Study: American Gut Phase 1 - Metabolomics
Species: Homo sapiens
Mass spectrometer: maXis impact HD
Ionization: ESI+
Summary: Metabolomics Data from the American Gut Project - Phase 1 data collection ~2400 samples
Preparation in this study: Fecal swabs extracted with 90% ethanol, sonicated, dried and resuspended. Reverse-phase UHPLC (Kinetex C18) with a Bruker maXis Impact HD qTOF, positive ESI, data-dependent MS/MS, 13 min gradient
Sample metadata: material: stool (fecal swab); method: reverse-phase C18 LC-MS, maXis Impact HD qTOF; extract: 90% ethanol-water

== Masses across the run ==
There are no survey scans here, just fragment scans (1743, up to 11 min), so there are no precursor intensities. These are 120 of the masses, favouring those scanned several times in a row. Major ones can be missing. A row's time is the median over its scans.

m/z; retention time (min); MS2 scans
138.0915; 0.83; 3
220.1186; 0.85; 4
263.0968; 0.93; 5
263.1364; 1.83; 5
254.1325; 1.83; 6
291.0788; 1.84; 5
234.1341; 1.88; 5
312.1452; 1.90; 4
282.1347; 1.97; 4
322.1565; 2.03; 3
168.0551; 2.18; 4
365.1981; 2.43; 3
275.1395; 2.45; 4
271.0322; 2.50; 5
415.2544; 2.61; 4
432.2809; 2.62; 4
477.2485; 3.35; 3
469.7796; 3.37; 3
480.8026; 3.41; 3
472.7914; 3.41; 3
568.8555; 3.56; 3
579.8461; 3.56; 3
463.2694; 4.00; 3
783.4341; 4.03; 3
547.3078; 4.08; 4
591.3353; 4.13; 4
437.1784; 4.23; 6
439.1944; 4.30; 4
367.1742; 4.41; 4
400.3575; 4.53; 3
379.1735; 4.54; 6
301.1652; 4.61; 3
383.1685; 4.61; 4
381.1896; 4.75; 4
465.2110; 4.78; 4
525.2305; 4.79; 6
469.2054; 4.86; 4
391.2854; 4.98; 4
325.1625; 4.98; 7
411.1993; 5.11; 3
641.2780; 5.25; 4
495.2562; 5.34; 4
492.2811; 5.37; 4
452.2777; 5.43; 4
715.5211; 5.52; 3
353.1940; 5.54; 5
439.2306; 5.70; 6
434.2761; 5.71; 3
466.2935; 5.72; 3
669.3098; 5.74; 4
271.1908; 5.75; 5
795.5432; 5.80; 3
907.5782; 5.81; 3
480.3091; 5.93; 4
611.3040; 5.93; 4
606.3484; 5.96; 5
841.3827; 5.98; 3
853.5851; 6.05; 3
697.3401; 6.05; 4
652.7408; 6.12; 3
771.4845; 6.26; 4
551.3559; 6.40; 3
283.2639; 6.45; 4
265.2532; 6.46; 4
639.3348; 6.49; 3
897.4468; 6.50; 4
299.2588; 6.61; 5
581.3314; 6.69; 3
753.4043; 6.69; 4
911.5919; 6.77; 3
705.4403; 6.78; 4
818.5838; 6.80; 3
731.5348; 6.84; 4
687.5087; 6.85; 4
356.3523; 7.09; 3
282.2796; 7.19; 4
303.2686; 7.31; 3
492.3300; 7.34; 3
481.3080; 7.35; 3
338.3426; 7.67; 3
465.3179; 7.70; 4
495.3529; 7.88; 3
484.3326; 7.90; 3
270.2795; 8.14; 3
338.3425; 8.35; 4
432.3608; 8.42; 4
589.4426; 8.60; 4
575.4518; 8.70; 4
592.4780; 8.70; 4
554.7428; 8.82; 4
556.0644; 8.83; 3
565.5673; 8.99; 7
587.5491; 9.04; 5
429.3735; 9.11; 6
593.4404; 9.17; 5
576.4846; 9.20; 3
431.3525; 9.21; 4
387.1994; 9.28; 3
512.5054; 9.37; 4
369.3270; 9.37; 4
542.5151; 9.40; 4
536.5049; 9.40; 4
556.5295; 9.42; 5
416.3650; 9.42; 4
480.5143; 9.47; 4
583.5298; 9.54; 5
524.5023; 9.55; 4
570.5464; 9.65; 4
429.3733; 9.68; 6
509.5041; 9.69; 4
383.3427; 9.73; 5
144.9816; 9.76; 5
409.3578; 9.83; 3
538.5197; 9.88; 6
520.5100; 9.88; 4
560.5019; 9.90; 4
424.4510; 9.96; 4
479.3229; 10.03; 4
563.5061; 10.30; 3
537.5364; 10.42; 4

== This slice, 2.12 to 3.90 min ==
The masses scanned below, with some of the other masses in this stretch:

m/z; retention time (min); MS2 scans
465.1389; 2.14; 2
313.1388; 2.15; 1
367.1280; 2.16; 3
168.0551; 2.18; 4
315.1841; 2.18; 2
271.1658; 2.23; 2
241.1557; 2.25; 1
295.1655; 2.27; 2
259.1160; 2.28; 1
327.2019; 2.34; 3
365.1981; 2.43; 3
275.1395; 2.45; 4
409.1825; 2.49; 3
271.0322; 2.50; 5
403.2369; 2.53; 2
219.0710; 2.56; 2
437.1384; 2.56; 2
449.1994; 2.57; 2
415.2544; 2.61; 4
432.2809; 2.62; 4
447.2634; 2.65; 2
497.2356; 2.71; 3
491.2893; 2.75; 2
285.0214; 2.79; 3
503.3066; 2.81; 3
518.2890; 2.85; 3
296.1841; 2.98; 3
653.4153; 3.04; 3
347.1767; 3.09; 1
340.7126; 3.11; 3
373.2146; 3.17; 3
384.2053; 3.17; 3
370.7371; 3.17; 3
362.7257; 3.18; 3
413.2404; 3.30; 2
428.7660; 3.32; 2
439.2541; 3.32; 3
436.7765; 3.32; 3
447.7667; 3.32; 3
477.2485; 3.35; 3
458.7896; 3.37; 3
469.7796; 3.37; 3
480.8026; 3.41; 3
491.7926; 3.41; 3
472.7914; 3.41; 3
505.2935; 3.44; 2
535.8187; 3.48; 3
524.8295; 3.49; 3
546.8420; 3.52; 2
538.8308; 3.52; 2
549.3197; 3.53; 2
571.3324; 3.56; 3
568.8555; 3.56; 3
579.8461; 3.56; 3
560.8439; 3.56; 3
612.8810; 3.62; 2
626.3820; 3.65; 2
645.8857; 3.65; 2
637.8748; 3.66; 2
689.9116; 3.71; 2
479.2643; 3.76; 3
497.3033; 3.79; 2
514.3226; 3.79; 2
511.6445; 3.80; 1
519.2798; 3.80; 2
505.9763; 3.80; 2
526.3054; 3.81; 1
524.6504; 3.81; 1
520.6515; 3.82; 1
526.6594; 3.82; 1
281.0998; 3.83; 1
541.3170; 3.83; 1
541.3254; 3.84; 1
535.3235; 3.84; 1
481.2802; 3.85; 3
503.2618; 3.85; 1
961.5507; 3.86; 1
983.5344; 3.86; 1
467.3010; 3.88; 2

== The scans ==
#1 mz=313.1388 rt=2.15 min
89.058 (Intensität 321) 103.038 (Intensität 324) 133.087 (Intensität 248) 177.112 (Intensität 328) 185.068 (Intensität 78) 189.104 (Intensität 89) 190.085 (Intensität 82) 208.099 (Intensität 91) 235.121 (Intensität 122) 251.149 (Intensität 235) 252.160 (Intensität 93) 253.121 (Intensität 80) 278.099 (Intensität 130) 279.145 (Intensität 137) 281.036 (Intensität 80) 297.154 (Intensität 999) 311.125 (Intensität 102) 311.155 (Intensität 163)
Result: Ion formula probably C14H21N2O6+. A better scan would help confirm this.

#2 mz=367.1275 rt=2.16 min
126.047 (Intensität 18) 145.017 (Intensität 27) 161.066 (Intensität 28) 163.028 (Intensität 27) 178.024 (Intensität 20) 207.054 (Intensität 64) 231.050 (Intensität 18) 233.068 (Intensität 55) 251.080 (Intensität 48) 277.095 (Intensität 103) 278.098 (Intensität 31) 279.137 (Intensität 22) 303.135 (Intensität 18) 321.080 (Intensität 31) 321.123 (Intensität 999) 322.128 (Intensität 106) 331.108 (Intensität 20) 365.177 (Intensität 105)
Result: Ion formula probably C20H19N2O5+. A better scan would help confirm this. Estimated probability 0.82.
Peak formulas, by exact mass: 277.095: C14H15NO5+•; 321.123: C19H17N2O3+

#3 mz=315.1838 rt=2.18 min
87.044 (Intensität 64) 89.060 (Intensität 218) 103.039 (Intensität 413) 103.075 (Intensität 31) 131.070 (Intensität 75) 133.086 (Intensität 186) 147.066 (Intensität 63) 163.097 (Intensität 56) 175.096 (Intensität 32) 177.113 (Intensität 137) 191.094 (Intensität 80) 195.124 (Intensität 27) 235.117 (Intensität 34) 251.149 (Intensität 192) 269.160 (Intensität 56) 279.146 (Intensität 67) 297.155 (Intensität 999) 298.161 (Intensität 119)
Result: Probably not a sample metabolite as such: magnesium adduct ion, MgC15H31O3S+. Estimated probability 0.50.

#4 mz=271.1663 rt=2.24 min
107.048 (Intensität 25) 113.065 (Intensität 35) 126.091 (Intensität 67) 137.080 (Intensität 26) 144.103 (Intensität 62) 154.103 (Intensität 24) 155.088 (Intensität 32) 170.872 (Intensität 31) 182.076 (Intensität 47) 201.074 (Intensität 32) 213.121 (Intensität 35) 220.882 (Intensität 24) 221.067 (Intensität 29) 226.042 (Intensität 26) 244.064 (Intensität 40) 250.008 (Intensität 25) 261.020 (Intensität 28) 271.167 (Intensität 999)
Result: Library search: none. No formula scored well.

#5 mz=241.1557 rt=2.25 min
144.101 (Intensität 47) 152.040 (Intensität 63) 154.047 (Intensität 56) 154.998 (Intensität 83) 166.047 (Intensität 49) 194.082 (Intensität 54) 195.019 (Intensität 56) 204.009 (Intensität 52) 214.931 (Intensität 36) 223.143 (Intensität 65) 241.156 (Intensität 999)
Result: Ion formula probably C12H21N2O3+. A better scan would help confirm this.

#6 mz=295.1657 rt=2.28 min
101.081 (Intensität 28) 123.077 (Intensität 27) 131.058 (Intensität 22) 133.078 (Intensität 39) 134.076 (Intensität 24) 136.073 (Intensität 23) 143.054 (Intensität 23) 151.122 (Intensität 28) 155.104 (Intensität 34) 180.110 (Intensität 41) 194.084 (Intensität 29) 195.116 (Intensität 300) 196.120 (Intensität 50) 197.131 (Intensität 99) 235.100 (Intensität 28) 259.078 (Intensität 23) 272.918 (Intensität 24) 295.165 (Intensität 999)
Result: Composition C15H23N2O4+; not identified further. A better scan would help confirm this.

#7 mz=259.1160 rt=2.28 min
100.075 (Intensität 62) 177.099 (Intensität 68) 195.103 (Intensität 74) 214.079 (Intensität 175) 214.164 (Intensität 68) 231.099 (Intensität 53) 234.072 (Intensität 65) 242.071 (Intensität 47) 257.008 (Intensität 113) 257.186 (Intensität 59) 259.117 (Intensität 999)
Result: Ion formula probably C15H16NO3+. What was isolated is the M+1 isotope of that ion.

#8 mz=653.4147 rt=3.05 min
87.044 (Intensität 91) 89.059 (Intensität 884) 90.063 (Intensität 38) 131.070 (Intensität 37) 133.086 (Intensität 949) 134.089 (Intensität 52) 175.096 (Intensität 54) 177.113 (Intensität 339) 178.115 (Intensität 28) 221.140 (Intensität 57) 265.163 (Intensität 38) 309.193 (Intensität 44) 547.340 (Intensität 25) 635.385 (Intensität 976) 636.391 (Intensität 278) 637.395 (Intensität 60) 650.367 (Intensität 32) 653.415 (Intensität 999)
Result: Formula C33H62N2O7S ([M+Na]+), rings plus double bonds: 4. No structure assigned.
Peak formulas, by exact mass: 87.044: C4H7O2+; 175.096: C8H15O4+; 653.415: precursor

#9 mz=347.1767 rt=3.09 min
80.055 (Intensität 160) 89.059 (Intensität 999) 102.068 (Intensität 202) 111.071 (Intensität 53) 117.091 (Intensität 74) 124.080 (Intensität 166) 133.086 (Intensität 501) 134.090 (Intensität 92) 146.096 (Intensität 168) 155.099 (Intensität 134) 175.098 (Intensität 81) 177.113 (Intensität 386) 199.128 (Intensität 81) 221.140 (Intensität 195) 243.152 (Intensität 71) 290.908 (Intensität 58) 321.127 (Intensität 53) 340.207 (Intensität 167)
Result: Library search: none. No formula scored well. Low-mass fragments fit 146.096 C10H12N+, 117.091 C6H13O2+, 89.059 C4H9O2+.

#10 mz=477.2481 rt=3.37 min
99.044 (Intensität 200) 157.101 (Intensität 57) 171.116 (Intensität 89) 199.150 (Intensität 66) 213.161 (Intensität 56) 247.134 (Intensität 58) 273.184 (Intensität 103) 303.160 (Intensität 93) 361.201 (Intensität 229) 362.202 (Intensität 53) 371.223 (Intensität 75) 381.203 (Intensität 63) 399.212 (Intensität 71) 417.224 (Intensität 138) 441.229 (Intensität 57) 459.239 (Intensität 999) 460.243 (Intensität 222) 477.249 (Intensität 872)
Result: C26H37O8+; most likely C26H36O8 as [M+H]+. No structure assigned. Estimated probability 0.91.
Peak formulas, by exact mass: 99.044: C5H7O2+; 157.101: C12H13+; 171.116: C13H15+; 247.134: C15H19O3+; 273.184: C18H25O2+; 303.160: C18H23O4+; 361.201: C21H29O5+; 371.223: C23H31O4+; 459.239: C26H35O7+; 477.249: precursor

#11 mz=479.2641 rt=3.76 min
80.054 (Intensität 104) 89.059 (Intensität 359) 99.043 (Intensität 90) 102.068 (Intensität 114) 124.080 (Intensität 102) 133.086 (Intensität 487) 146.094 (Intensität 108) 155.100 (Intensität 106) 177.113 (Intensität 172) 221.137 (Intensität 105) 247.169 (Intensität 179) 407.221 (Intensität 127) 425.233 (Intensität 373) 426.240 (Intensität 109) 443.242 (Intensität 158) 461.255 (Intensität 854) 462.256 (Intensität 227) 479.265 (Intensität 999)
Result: Ion formula probably C26H39O8+. Estimated probability 0.59.
Peak formulas, by exact mass: 89.059: C4H9O2+; 99.043: C5H7O2+; 177.113: C8H17O4+; 221.137: C10H21O5+; 247.169: C16H23O2+; 407.221: C26H31O4+; 425.233: C26H33O5+; 426.240: C26H34O5+•; 443.242: C26H35O6+; 461.255: C26H37O7+; 479.265: precursor

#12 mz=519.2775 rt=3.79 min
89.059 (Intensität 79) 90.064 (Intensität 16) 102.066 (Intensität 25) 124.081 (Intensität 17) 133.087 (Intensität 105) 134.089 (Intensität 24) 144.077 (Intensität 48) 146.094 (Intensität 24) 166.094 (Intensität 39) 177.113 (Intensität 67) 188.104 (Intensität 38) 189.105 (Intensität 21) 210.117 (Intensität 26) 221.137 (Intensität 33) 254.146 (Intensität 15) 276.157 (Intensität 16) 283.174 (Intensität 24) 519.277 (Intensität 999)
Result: Composition C23H44NaO11+; not identified further. This ion alone may not settle the call.

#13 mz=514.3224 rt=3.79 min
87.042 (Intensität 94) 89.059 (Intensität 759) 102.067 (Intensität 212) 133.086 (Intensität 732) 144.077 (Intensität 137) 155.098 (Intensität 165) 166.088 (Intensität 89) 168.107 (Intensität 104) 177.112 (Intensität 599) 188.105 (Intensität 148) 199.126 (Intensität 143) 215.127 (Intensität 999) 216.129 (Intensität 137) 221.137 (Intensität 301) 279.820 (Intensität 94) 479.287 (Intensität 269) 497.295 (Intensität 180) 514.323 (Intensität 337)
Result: C23H48NO11+; most likely C23H44O11 as [M+NH4]+. No structure assigned. Estimated probability 0.89.
Ranked candidates for C23H44O11 [M+NH4]+: 18% O=C(O)CCCCCCCC(=O)OCCOCCOCCOCCOCCOCCOCCO (in silico); 82% other
Peak formulas, by exact mass: 89.059: C4H9O2+; 177.112: C8H17O4+; 215.127: C11H19O4+; 497.295: C23H45O11+; 514.323: precursor

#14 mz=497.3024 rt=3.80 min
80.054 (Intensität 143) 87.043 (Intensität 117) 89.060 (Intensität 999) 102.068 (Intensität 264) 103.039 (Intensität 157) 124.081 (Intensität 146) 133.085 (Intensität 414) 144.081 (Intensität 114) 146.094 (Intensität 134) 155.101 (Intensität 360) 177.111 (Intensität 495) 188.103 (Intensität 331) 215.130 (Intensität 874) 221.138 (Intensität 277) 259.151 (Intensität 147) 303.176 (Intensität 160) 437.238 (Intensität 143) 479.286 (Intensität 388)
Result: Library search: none. No formula scored well. Low-mass fragments fit 144.081 C10H10N+, 103.039 C4H7O3+, 89.060 C4H9O2+, 87.043 C4H7O2+.

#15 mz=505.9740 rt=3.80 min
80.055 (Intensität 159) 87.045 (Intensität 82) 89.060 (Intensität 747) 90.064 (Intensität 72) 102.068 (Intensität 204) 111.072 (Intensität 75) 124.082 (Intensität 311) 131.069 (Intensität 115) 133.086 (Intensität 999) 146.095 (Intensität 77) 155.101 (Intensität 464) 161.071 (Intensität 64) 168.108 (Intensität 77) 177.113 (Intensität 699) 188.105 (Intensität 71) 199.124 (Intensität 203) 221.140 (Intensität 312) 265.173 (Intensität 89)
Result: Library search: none. No formula scored well. Low-mass fragments fit 89.060 C4H9O2+.

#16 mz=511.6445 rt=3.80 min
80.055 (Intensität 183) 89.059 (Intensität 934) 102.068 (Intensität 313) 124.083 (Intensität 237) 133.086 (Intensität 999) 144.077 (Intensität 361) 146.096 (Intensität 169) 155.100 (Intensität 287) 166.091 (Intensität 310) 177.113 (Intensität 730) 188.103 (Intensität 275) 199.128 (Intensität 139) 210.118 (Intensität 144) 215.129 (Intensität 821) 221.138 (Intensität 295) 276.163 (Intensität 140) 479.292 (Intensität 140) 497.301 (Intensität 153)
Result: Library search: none. No formula scored well. Low-mass fragments fit 146.096 C10H12N+, 144.077 C5H10N3O2+.

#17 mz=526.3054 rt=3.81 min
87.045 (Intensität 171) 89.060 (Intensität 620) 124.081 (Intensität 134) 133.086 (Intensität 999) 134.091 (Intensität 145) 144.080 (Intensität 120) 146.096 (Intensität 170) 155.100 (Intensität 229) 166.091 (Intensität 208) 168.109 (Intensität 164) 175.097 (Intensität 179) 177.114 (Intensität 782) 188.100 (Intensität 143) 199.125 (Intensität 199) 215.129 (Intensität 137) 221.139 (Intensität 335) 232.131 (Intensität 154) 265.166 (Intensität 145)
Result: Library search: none. No formula scored well. Low-mass fragments fit 146.096 C10H12N+, 89.060 C4H9O2+.

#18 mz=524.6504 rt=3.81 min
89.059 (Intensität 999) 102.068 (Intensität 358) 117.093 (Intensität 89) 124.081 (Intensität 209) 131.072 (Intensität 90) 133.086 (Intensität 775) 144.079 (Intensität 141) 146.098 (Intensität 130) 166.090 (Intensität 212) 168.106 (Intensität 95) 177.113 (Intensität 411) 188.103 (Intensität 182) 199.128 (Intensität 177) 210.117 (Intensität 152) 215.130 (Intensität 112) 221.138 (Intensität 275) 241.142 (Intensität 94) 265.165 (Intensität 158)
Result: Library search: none. No formula scored well. Low-mass fragments fit 89.059 C4H9O2+.

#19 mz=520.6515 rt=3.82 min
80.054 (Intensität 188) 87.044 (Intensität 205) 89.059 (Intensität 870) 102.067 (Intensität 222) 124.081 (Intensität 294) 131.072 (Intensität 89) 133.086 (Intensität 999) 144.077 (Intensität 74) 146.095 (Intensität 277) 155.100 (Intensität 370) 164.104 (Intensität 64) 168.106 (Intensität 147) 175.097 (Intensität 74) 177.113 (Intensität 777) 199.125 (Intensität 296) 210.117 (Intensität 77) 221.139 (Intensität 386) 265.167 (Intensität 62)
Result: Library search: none. No formula scored well. Low-mass fragments fit 144.077 C5H10N3O2+, 89.059 C4H9O2+, 87.044 C4H7O2+.

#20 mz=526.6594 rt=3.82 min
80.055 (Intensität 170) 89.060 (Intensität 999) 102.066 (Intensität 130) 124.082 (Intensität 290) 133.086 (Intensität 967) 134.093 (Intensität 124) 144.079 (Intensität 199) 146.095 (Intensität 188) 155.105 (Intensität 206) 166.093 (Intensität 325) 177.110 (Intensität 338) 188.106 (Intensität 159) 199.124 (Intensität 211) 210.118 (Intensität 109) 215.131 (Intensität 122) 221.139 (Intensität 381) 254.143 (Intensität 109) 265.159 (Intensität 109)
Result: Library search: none. No formula scored well. Low-mass fragments fit 102.066 C3H8N3O+, 89.060 C4H9O2+.

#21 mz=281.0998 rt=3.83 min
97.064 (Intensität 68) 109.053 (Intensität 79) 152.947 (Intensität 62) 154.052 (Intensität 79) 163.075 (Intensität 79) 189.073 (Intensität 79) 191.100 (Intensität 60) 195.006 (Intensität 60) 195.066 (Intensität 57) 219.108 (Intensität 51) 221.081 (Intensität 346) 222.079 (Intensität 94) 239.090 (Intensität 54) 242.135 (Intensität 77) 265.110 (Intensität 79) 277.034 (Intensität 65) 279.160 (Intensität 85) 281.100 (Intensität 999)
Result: Ion formula probably C12H18NaO6+.

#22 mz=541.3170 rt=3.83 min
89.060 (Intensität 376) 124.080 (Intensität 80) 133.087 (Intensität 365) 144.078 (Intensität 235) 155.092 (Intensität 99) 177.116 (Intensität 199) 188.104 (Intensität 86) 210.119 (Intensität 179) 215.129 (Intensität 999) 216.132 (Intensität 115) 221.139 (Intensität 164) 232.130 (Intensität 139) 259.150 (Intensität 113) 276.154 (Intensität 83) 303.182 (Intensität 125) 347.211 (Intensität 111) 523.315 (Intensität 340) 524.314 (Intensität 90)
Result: Ion formula probably C32H45O7+. A better scan would help confirm this. Estimated probability 0.84.
Peak formulas, by exact mass: 215.129: C11H19O4+

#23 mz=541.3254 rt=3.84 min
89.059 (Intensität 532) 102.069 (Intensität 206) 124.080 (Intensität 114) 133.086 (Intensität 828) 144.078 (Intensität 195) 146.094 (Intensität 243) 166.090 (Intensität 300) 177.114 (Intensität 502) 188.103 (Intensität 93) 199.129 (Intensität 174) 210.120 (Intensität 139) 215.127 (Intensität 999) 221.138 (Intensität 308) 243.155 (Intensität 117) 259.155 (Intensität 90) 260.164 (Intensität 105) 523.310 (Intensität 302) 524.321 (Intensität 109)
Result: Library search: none. No formula scored well. Low-mass fragments fit 89.059 C4H9O2+.

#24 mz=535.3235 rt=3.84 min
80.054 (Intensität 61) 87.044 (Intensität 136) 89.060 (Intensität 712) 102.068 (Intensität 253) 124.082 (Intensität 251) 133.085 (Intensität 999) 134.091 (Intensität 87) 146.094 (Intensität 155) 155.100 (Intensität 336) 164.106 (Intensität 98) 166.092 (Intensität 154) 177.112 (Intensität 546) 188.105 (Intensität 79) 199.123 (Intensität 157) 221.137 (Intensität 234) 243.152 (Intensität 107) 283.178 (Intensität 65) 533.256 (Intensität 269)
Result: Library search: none. No formula scored well. Low-mass fragments fit 89.060 C4H9O2+, 87.044 C4H7O2+.

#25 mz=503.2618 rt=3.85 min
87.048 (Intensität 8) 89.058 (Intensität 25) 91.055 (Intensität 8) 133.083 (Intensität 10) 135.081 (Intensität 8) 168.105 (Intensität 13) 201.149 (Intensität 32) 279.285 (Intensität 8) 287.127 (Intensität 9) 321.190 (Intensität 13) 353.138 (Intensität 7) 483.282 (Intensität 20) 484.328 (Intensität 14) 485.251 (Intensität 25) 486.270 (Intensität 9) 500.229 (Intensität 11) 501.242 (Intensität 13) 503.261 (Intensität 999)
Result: Ion formula probably C26H40NaO8+.

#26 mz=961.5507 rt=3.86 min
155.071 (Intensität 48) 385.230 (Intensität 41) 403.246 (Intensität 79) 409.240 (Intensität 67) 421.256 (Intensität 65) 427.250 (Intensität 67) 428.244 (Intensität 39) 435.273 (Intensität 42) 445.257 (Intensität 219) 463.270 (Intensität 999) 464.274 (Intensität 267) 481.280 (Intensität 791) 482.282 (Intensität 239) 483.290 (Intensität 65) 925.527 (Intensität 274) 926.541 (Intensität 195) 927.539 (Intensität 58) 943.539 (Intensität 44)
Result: Ion formula probably C52H81O16+. Estimated probability 0.51.
Peak formulas, by exact mass: 403.246: C24H35O5+; 435.273: C25H39O6+; 445.257: C26H37O6+; 463.270: C26H39O7+; 481.280: C26H41O8+; 483.290: C33H39O3+; 925.527: C52H77O14+; 926.541: C52H78O14+•; 943.539: C52H79O15+

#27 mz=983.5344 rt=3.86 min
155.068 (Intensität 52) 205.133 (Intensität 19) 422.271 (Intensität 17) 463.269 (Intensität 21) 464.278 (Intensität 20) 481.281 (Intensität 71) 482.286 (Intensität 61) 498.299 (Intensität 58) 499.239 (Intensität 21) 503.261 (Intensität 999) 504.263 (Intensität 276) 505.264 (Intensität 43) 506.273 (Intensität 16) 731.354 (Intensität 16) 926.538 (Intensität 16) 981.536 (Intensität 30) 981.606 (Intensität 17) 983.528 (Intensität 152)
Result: Ion formula probably C52H80NaO16+. Estimated probability 0.54.
Peak formulas, by exact mass: 155.068: C6H12NaO3+; 481.281: C26H41O8+; 503.261: C26H40NaO8+; 983.528: precursor

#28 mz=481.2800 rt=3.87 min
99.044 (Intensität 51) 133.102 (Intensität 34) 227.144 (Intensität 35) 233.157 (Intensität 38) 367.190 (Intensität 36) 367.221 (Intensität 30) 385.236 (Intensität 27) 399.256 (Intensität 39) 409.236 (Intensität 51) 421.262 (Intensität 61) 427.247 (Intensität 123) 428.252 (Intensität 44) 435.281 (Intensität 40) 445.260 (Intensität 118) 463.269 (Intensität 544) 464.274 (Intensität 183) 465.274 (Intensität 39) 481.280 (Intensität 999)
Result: C26H41O8+; most likely C26H40O8 as [M+H]+. No structure assigned. Estimated probability 0.80.
Peak formulas, by exact mass: 99.044: C5H7O2+; 227.144: C16H19O+; 367.190: C23H27O4+; 385.236: C24H33O4+; 409.236: C26H33O4+; 427.247: C26H35O5+; 445.260: C26H37O6+; 463.269: C26H39O7+; 481.280: precursor

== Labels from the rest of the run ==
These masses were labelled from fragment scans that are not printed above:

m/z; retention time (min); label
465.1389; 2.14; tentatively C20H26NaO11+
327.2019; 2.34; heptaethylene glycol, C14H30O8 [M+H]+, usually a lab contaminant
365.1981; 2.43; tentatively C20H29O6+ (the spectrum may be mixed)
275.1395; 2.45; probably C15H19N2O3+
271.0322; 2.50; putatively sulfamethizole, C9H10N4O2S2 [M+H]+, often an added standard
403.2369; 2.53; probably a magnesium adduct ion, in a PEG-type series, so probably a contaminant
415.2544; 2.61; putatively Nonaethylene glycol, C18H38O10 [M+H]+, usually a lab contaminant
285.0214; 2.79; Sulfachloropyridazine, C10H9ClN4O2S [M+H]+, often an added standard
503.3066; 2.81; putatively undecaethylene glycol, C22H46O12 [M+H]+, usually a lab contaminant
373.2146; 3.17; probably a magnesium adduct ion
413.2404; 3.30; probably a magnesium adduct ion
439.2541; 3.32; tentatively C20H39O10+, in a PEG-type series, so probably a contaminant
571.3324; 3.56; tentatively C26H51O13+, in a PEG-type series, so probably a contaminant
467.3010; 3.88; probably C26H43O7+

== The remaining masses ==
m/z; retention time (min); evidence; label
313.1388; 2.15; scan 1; tentatively C14H21N2O6+
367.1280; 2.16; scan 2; tentatively C20H19N2O5+
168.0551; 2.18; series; likely a PEG-type polymer or detergent, one of a series with steps of C2H4O
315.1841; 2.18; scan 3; probably a magnesium adduct ion, in a PEG-type series, so probably a contaminant
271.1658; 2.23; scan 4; unknown
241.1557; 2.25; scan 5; tentatively C12H21N2O3+
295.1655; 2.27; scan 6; probably C15H23N2O4+
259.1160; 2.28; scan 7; perhaps an isotope peak of C15H16NO3+
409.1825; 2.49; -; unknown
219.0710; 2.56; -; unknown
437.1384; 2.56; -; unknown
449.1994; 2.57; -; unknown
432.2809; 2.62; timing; probably [M+NH4]+ of the molecule that gives 415.2544 (putatively Nonaethylene glycol), usually a lab contaminant
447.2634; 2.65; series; likely a PEG-type polymer or detergent, one of a series with steps of C2H4O
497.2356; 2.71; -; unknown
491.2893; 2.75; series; likely a PEG-type polymer or detergent, one of a series with steps of C2H4O
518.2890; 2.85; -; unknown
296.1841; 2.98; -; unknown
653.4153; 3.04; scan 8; probably C33H62N2O7S [M+Na]+
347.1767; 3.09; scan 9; unknown
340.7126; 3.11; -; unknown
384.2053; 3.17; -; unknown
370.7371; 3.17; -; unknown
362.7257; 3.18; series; likely a PEG-type polymer or detergent, one of a series with steps of C2H4O
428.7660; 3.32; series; likely a PEG-type polymer or detergent, one of a series with steps of C2H4O
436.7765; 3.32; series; likely a PEG-type polymer or detergent, one of a series with steps of C2H4O
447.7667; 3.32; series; likely a PEG-type polymer or detergent, one of a series with steps of C2H4O
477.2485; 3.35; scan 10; probably C26H36O8 [M+H]+
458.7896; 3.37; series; likely a PEG-type polymer or detergent, one of a series with steps of C2H4O
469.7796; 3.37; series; likely a PEG-type polymer or detergent, one of a series with steps of C2H4O
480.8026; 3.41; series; likely a PEG-type polymer or detergent, one of a series with steps of C2H4O
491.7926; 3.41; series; likely a PEG-type polymer or detergent, one of a series with steps of C2H4O
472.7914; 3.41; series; likely a PEG-type polymer or detergent, one of a series with steps of C2H4O
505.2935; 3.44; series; likely a PEG-type polymer or detergent, one of a series with steps of C2H4O
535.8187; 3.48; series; likely a PEG-type polymer or detergent, one of a series with steps of C2H4O
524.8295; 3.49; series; likely a PEG-type polymer or detergent, one of a series with steps of C2H4O
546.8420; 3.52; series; likely a PEG-type polymer or detergent, one of a series with steps of C2H4O
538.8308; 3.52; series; likely a PEG-type polymer or detergent, one of a series with steps of C2H4O
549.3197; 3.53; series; likely a PEG-type polymer or detergent, one of a series with steps of C2H4O
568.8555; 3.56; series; likely a PEG-type polymer or detergent, one of a series with steps of C2H4O
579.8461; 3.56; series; likely a PEG-type polymer or detergent, one of a series with steps of C2H4O
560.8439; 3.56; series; likely a PEG-type polymer or detergent, one of a series with steps of C2H4O
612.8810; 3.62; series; likely a PEG-type polymer or detergent, one of a series with steps of C2H4O
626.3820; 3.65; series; likely a PEG-type polymer or detergent, one of a series with steps of C2H4O
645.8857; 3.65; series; likely a PEG-type polymer or detergent, one of a series with steps of C2H4O
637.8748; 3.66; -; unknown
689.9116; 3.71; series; likely a PEG-type polymer or detergent, one of a series with steps of C2H4O
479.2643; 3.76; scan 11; tentatively C26H39O8+
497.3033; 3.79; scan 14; unknown
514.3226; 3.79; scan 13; probably C23H44O11 [M+NH4]+
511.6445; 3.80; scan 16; unknown
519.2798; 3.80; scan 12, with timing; probably [M+Na]+ of the molecule that gives 514.3226 (C23H44O11)
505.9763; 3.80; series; likely a PEG-type polymer or detergent, one of a series with steps of C2H4O
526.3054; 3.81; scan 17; unknown
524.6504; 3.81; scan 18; unknown
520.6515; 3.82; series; likely a PEG-type polymer or detergent, one of a series with steps of C2H4O
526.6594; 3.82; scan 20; unknown
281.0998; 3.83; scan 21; tentatively C12H18NaO6+
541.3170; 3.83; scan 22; tentatively C32H45O7+
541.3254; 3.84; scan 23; unknown
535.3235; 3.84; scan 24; unknown
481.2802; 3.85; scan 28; probably C26H40O8 [M+H]+
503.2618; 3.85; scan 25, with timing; probably [M+Na]+ of the molecule that gives 481.2802 (C26H40O8)
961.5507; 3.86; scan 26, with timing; probably [2M+H]+ of the molecule that gives 481.2802 (C26H40O8)
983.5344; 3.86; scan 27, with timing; probably [2M+Na]+ of the molecule that gives 481.2802 (C26H40O8)

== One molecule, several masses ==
- At 2.61 min, 2 masses probably come from one molecule, putatively Nonaethylene glycol (C18H38O10), usually a lab contaminant: 415.2544 [M+H]+ and 432.2809 [M+NH4]+.
- At 3.79 min, 2 masses probably come from one molecule, C23H44O11: 514.3226 [M+NH4]+ and 519.2798 [M+Na]+.
- At 3.85 min, 4 masses probably come from one molecule, C26H40O8: 481.2802 [M+H]+, 503.2618 [M+Na]+, 961.5507 [2M+H]+ and 983.5344 [2M+Na]+.